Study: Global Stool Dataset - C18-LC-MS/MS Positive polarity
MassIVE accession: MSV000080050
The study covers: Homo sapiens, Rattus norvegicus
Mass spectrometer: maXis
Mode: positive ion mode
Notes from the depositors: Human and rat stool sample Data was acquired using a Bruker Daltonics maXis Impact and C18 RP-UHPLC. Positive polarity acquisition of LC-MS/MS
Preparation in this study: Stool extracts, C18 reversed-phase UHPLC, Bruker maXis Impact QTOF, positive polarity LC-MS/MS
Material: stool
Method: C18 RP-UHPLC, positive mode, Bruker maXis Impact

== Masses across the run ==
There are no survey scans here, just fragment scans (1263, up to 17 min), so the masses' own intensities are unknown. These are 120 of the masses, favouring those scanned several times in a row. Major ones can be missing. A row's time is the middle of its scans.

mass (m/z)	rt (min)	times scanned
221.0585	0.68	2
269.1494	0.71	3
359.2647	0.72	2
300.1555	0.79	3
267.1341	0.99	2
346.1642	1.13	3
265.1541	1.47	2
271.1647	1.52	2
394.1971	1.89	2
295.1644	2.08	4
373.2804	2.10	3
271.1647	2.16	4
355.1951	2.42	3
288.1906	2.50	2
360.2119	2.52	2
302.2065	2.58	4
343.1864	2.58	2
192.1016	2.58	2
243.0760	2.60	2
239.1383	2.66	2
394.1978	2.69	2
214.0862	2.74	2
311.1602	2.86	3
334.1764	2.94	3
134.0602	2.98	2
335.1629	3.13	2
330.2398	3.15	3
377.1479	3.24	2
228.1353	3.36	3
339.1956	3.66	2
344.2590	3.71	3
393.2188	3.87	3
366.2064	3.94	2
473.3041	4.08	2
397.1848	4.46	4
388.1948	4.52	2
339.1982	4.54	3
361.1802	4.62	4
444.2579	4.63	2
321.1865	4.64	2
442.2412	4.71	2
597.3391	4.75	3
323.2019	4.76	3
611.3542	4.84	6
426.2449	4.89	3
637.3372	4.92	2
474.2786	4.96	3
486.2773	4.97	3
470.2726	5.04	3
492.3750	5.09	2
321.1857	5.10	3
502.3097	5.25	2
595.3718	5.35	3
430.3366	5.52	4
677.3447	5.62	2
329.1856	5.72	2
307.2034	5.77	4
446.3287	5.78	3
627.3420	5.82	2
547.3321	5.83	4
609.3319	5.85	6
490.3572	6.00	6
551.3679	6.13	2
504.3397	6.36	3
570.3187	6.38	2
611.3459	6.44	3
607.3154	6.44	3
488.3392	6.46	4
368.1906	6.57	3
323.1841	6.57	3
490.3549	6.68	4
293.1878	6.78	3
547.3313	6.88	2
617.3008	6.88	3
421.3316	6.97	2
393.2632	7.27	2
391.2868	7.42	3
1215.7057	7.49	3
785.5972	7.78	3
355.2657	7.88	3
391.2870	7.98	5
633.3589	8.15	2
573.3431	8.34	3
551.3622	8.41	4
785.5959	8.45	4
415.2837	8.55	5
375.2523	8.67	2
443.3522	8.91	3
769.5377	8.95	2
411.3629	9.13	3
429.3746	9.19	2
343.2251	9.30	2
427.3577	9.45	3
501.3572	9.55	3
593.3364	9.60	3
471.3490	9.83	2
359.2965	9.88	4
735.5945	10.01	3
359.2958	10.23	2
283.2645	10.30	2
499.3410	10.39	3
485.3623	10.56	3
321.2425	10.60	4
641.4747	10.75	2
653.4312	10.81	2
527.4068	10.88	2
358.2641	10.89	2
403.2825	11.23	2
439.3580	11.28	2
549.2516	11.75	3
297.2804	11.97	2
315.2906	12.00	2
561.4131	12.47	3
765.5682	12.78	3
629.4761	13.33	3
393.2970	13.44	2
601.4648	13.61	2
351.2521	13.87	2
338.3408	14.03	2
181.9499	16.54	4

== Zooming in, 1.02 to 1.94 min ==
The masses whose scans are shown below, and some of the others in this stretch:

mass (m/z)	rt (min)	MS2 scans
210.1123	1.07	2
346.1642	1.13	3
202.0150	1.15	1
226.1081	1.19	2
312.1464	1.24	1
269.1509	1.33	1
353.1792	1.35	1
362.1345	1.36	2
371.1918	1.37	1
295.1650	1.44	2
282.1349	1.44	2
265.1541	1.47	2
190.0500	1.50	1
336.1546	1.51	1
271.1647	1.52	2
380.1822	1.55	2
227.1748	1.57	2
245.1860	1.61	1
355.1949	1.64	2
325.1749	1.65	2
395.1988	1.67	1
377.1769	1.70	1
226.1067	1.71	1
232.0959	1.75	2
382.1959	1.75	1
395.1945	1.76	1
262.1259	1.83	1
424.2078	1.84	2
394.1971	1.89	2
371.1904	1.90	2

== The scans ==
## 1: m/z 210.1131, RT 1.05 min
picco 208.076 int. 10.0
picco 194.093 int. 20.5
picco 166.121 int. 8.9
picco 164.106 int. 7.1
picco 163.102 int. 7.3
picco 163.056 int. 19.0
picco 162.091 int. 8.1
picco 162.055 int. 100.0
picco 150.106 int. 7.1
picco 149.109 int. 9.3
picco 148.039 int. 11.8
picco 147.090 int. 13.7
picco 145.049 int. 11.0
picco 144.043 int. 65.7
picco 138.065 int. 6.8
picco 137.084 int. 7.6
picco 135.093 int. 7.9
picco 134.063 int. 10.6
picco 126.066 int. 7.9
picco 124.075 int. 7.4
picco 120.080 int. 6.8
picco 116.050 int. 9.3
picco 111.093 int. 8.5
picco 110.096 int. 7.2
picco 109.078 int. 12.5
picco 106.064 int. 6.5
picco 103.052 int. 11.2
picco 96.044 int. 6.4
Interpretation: Ion C11H16NO3+, likely [M+H]+ of C11H15NO3; structure open. (p = 0.81).
Peaks:
- m/z 110.096 C7H12N+ loss of C4H4O3
- m/z 116.050 C8H6N+
- m/z 120.080 C8H10N+ loss of C3H6O3
- m/z 148.039 C8H6NO2+
- m/z 162.055 C9H8NO2+
- m/z 194.093 C11H14O3+•

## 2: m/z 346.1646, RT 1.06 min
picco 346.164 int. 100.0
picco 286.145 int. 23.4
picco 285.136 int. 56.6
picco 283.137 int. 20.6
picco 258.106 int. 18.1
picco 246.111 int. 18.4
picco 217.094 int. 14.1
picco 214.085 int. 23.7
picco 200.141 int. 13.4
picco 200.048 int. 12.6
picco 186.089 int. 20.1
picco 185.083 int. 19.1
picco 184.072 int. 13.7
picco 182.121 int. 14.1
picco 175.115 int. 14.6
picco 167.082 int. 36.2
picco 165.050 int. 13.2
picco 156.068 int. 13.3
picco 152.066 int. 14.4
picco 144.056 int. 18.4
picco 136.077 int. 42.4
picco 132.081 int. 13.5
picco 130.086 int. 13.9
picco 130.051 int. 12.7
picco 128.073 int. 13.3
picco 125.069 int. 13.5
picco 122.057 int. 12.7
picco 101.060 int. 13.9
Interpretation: Best ion formula, uncertain: C19H24NO5+. A better scan would help confirm this. (p = 0.56).
Peaks:
- m/z 101.060 C5H9O2+
- m/z 130.051 C5H8NO3+
- m/z 130.086 C6H12NO2+
- m/z 132.081 C9H10N+
- m/z 144.056 C10H8O+•
- m/z 185.083 C12H11NO+•
- m/z 200.048 C12H8O3+•
- m/z 214.085 C10H14O5+•
- m/z 258.106 C19H14O+•
- m/z 285.136 C17H19NO3+•
- m/z 286.145 C17H20NO3+ loss of C2H4O2
- m/z 346.164 precursor

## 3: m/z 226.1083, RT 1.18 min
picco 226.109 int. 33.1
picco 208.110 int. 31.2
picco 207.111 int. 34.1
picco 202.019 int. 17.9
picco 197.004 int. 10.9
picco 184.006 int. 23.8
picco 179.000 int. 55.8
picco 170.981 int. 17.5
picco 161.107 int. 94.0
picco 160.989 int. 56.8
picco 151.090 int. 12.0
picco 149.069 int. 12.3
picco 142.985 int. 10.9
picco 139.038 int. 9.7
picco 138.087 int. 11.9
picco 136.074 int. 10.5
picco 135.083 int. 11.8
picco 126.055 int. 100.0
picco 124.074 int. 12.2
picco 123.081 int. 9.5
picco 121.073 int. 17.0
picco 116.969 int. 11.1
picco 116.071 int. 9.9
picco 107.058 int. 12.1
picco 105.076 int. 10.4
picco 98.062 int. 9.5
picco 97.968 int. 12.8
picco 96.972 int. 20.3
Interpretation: Best ion formula, uncertain: C11H16NO4+. Some main peaks are unassigned, so the spectrum may be mixed.

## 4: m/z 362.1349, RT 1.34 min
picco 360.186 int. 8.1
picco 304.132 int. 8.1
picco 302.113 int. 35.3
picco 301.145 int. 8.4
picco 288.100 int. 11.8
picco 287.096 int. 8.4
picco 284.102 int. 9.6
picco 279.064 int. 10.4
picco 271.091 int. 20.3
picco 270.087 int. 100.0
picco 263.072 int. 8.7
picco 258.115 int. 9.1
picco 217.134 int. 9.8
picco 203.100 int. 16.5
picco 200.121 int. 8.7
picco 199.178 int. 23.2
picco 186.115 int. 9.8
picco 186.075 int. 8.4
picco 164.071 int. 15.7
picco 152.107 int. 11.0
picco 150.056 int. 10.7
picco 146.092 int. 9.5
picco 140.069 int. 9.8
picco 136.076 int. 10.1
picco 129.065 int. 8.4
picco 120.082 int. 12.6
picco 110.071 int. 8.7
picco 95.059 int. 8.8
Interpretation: Mass differences fit C2H4O2 to 302.113. Low-mass fragments fit 146.092 C5H12N3O2+, 120.082 C8H10N+. No formula scored well. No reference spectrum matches.

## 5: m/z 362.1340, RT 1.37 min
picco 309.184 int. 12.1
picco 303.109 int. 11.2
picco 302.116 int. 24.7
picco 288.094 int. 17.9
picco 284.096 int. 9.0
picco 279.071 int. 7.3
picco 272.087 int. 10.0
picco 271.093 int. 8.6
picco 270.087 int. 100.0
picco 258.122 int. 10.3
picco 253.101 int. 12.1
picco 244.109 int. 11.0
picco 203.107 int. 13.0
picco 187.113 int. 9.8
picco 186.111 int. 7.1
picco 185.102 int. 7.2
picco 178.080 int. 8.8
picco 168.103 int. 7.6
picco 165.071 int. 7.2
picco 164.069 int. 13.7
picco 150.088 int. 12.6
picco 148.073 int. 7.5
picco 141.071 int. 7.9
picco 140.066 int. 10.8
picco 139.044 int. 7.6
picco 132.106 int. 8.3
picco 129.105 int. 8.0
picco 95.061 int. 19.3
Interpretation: Low-mass fragments fit 141.071 C11H9+, 95.061 C5H7N2+. No formula scored well. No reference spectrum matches.

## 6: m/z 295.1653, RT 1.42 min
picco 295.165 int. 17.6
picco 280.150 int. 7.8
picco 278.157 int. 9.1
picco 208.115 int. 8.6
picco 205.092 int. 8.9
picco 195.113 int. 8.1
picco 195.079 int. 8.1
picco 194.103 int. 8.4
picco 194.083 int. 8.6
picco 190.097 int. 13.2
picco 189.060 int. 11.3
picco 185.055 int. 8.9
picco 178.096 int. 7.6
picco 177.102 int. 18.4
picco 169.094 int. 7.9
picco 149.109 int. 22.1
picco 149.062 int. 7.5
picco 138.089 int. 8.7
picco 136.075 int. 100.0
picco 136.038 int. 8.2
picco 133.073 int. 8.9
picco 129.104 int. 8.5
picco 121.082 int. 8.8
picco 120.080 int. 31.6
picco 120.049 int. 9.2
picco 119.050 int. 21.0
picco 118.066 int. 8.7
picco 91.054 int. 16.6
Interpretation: Composition C15H23N2O4+; not identified further. A better scan would help confirm this.

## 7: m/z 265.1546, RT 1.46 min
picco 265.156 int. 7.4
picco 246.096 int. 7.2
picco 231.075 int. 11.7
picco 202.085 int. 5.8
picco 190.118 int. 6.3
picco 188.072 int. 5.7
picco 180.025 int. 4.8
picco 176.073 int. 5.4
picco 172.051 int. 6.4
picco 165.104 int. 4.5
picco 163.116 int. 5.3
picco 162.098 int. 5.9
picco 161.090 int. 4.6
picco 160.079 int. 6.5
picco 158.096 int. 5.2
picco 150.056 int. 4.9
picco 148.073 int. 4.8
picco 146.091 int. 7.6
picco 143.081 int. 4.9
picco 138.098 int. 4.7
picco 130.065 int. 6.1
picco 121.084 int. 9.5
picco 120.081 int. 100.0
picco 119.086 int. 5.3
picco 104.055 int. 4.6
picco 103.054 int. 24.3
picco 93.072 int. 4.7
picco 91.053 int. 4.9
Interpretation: Best ion formula, uncertain: C14H21N2O3+. (p = 0.53). Class: Carboxylic acids and derivatives.
Peaks:
- m/z 103.054 C8H7+ loss of C6H14N2O3
- m/z 119.086 C9H11+ loss of C5H10N2O3
- m/z 120.081 C8H10N+ loss of C6H11NO3
- m/z 130.065 C9H8N+ loss of C5H13NO3
- m/z 143.081 C6H11N2O2+ loss of C8H10O
- m/z 158.096 C11H12N+ loss of C3H9NO3
- m/z 188.072 C11H10NO2+
- m/z 202.085 C12H12NO2+
- m/z 265.156 precursor

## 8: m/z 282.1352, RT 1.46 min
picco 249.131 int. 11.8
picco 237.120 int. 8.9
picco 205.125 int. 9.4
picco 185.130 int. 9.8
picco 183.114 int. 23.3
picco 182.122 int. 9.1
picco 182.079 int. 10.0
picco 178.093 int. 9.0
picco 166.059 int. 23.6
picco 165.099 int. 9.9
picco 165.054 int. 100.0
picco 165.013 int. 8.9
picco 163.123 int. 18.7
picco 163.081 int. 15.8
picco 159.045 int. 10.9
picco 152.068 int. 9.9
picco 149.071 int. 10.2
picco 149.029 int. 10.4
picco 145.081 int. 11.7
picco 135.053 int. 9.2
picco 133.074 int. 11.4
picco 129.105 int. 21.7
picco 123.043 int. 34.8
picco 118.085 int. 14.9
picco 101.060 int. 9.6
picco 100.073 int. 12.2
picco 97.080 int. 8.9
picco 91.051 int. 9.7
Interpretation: Ion C14H20NO5+, likely [M+H]+ of C14H19NO5; structure open.

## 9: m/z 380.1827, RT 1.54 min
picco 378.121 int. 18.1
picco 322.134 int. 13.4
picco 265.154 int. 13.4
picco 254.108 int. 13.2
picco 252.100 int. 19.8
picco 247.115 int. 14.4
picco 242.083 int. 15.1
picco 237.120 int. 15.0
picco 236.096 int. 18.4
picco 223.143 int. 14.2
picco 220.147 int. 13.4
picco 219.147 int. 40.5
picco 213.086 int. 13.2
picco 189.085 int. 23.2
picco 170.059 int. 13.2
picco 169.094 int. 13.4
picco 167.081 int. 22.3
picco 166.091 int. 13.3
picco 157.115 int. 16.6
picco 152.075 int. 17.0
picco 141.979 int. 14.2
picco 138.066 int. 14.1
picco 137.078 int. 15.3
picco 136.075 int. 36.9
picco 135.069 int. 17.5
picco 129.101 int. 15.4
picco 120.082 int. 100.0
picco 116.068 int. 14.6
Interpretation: Low-mass fragments fit 138.066 C6H8N3O+, 120.082 C8H10N+. No formula scored well. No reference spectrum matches.

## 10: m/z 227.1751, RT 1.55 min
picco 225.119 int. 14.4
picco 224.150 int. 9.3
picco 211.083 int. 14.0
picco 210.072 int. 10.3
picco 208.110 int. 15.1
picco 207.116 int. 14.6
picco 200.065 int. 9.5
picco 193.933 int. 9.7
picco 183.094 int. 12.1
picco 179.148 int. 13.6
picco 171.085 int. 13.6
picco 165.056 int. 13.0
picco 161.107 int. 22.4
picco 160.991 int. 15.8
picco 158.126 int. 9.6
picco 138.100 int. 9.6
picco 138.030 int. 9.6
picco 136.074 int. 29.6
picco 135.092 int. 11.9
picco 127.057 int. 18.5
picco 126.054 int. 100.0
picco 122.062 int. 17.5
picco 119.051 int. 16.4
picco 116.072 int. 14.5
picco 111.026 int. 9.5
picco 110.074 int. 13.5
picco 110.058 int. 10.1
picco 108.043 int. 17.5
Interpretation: No formula scored well. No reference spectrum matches.

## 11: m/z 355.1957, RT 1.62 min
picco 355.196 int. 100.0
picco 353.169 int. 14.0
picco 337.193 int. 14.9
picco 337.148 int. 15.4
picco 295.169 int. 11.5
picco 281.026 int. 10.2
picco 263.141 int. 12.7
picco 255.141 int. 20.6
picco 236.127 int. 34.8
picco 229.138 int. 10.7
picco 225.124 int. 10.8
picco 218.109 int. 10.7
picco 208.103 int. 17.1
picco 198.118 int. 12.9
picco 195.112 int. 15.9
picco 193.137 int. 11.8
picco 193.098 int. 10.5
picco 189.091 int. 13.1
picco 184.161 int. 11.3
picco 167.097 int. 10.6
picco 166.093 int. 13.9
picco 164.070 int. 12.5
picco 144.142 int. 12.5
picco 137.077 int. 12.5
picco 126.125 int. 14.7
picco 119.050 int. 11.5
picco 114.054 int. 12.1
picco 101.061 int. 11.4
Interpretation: Low-mass fragments fit 101.061 C5H9O2+. No formula scored well. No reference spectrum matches.

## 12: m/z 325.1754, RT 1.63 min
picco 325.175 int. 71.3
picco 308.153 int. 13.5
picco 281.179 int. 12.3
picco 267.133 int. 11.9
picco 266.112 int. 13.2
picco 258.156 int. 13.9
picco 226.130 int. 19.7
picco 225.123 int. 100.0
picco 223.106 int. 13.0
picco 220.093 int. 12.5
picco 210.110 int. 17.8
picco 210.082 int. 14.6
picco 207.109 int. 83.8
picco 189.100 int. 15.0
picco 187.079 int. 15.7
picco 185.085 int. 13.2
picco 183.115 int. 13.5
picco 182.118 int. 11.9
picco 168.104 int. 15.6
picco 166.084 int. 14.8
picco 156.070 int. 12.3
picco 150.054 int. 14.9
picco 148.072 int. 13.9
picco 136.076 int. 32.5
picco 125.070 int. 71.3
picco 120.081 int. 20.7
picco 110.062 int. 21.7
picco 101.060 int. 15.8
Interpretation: Low-mass fragments fit 120.081 C8H10N+. No formula scored well. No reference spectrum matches.

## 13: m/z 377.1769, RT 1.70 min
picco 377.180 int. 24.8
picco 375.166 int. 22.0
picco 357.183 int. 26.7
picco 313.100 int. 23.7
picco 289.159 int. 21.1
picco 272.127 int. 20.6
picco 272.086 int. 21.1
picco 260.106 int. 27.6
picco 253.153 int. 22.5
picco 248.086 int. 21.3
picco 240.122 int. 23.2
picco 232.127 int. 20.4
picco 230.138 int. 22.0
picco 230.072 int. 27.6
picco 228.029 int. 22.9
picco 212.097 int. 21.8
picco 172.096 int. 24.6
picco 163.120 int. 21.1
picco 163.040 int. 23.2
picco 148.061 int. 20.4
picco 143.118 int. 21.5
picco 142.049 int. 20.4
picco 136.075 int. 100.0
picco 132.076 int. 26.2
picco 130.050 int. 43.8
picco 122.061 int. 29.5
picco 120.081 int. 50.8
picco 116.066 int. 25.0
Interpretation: Low-mass fragments fit 130.050 C5H8NO3+, 122.061 C7H8NO+, 120.081 C8H10N+. No formula scored well. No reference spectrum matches.

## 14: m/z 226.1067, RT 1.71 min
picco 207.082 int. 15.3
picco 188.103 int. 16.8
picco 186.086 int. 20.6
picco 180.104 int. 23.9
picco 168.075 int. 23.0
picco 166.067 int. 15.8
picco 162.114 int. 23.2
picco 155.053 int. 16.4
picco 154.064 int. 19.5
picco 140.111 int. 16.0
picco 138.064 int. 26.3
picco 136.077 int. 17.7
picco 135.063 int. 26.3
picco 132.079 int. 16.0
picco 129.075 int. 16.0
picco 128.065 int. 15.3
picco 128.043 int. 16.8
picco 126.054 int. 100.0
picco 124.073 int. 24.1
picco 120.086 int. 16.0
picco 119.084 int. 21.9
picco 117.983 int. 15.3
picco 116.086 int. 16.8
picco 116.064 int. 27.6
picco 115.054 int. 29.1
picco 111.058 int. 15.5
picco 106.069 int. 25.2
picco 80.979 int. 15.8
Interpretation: Best ion formula, uncertain: C11H16NO4+. A better scan would help confirm this. Some main peaks are unassigned, so the spectrum may be mixed.

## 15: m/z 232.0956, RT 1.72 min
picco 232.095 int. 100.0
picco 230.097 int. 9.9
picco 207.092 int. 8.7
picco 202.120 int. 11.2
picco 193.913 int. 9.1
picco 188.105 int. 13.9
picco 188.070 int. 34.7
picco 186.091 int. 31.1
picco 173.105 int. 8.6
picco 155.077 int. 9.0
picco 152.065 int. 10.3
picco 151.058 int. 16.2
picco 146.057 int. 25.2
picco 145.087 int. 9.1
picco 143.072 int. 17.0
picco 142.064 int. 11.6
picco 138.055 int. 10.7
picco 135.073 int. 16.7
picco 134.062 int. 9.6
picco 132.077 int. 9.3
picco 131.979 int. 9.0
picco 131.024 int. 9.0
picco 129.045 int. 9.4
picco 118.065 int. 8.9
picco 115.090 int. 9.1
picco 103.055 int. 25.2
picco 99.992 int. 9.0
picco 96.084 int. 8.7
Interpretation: Ion C11H15NNaO3+, likely [M+Na]+ of C11H15NO3; structure open.

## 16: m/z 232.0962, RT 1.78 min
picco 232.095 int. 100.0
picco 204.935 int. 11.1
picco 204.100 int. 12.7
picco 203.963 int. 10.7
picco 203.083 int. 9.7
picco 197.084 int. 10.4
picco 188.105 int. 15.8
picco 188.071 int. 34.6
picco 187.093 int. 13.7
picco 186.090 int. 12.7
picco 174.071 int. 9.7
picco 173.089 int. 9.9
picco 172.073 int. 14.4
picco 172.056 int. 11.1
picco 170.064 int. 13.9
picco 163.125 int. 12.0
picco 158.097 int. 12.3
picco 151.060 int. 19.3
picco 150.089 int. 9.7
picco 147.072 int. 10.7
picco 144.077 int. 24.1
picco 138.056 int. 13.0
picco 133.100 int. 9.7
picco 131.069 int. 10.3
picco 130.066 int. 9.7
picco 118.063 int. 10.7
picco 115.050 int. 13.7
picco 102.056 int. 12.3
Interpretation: Mass differences fit CO to 204.100, CO2 to 188.105, CH2O2 to 186.090. Low-mass fragments fit 158.097 C11H12N+, 138.056 C7H8NO2+, 130.066 C9H8N+. No formula scored well. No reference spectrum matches.

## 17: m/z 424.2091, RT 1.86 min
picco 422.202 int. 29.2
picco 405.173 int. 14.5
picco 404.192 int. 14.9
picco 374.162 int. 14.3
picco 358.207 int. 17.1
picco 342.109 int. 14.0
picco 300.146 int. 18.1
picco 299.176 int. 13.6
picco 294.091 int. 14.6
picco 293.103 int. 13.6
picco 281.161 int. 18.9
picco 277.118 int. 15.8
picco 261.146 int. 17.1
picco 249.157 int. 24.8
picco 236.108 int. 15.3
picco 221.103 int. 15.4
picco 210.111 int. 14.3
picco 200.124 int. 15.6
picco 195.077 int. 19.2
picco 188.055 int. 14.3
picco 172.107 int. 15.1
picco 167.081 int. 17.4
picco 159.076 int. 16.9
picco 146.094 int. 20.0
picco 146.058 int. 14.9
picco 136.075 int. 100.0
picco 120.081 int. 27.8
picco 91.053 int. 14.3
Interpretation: Low-mass fragments fit 159.076 C6H11N2O3+, 120.081 C8H10N+. No formula scored well. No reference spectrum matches.

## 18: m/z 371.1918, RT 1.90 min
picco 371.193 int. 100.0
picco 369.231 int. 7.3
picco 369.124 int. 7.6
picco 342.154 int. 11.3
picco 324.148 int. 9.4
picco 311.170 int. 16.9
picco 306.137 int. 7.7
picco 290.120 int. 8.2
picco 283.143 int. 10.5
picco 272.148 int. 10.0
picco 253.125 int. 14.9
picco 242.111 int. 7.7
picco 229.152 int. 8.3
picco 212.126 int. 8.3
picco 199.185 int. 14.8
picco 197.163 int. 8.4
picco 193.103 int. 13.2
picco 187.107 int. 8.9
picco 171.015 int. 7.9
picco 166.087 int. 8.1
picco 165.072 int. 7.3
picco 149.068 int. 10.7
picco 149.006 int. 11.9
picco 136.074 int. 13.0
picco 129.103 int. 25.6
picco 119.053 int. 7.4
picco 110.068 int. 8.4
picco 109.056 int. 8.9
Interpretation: Mass differences fit C2H4O2 to 311.170. No formula scored well. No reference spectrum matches.

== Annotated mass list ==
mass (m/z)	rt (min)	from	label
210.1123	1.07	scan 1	probably C11H15NO3 [M+H]+
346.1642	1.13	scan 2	tentatively C19H24NO5+
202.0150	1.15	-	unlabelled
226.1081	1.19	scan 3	tentatively C11H16NO4+ (the spectrum may be mixed)
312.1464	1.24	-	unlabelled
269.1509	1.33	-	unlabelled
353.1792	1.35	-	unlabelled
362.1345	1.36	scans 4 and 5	unlabelled
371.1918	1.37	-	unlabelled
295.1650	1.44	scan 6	probably C15H23N2O4+
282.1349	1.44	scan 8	probably C14H19NO5 [M+H]+
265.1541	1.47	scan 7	tentatively C14H21N2O3+
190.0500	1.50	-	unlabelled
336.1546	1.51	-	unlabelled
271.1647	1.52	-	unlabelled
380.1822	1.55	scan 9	unlabelled
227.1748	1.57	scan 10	unlabelled
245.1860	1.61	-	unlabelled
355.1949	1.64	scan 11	unlabelled
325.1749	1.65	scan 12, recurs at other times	unlabelled (perhaps background, or a peak's tail)
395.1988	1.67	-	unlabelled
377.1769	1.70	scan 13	unlabelled
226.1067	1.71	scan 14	tentatively C11H16NO4+ (the spectrum may be mixed)
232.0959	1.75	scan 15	probably C11H15NO3 [M+Na]+
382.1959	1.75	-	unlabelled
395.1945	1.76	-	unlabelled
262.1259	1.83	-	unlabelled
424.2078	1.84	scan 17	unlabelled
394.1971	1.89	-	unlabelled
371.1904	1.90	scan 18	unlabelled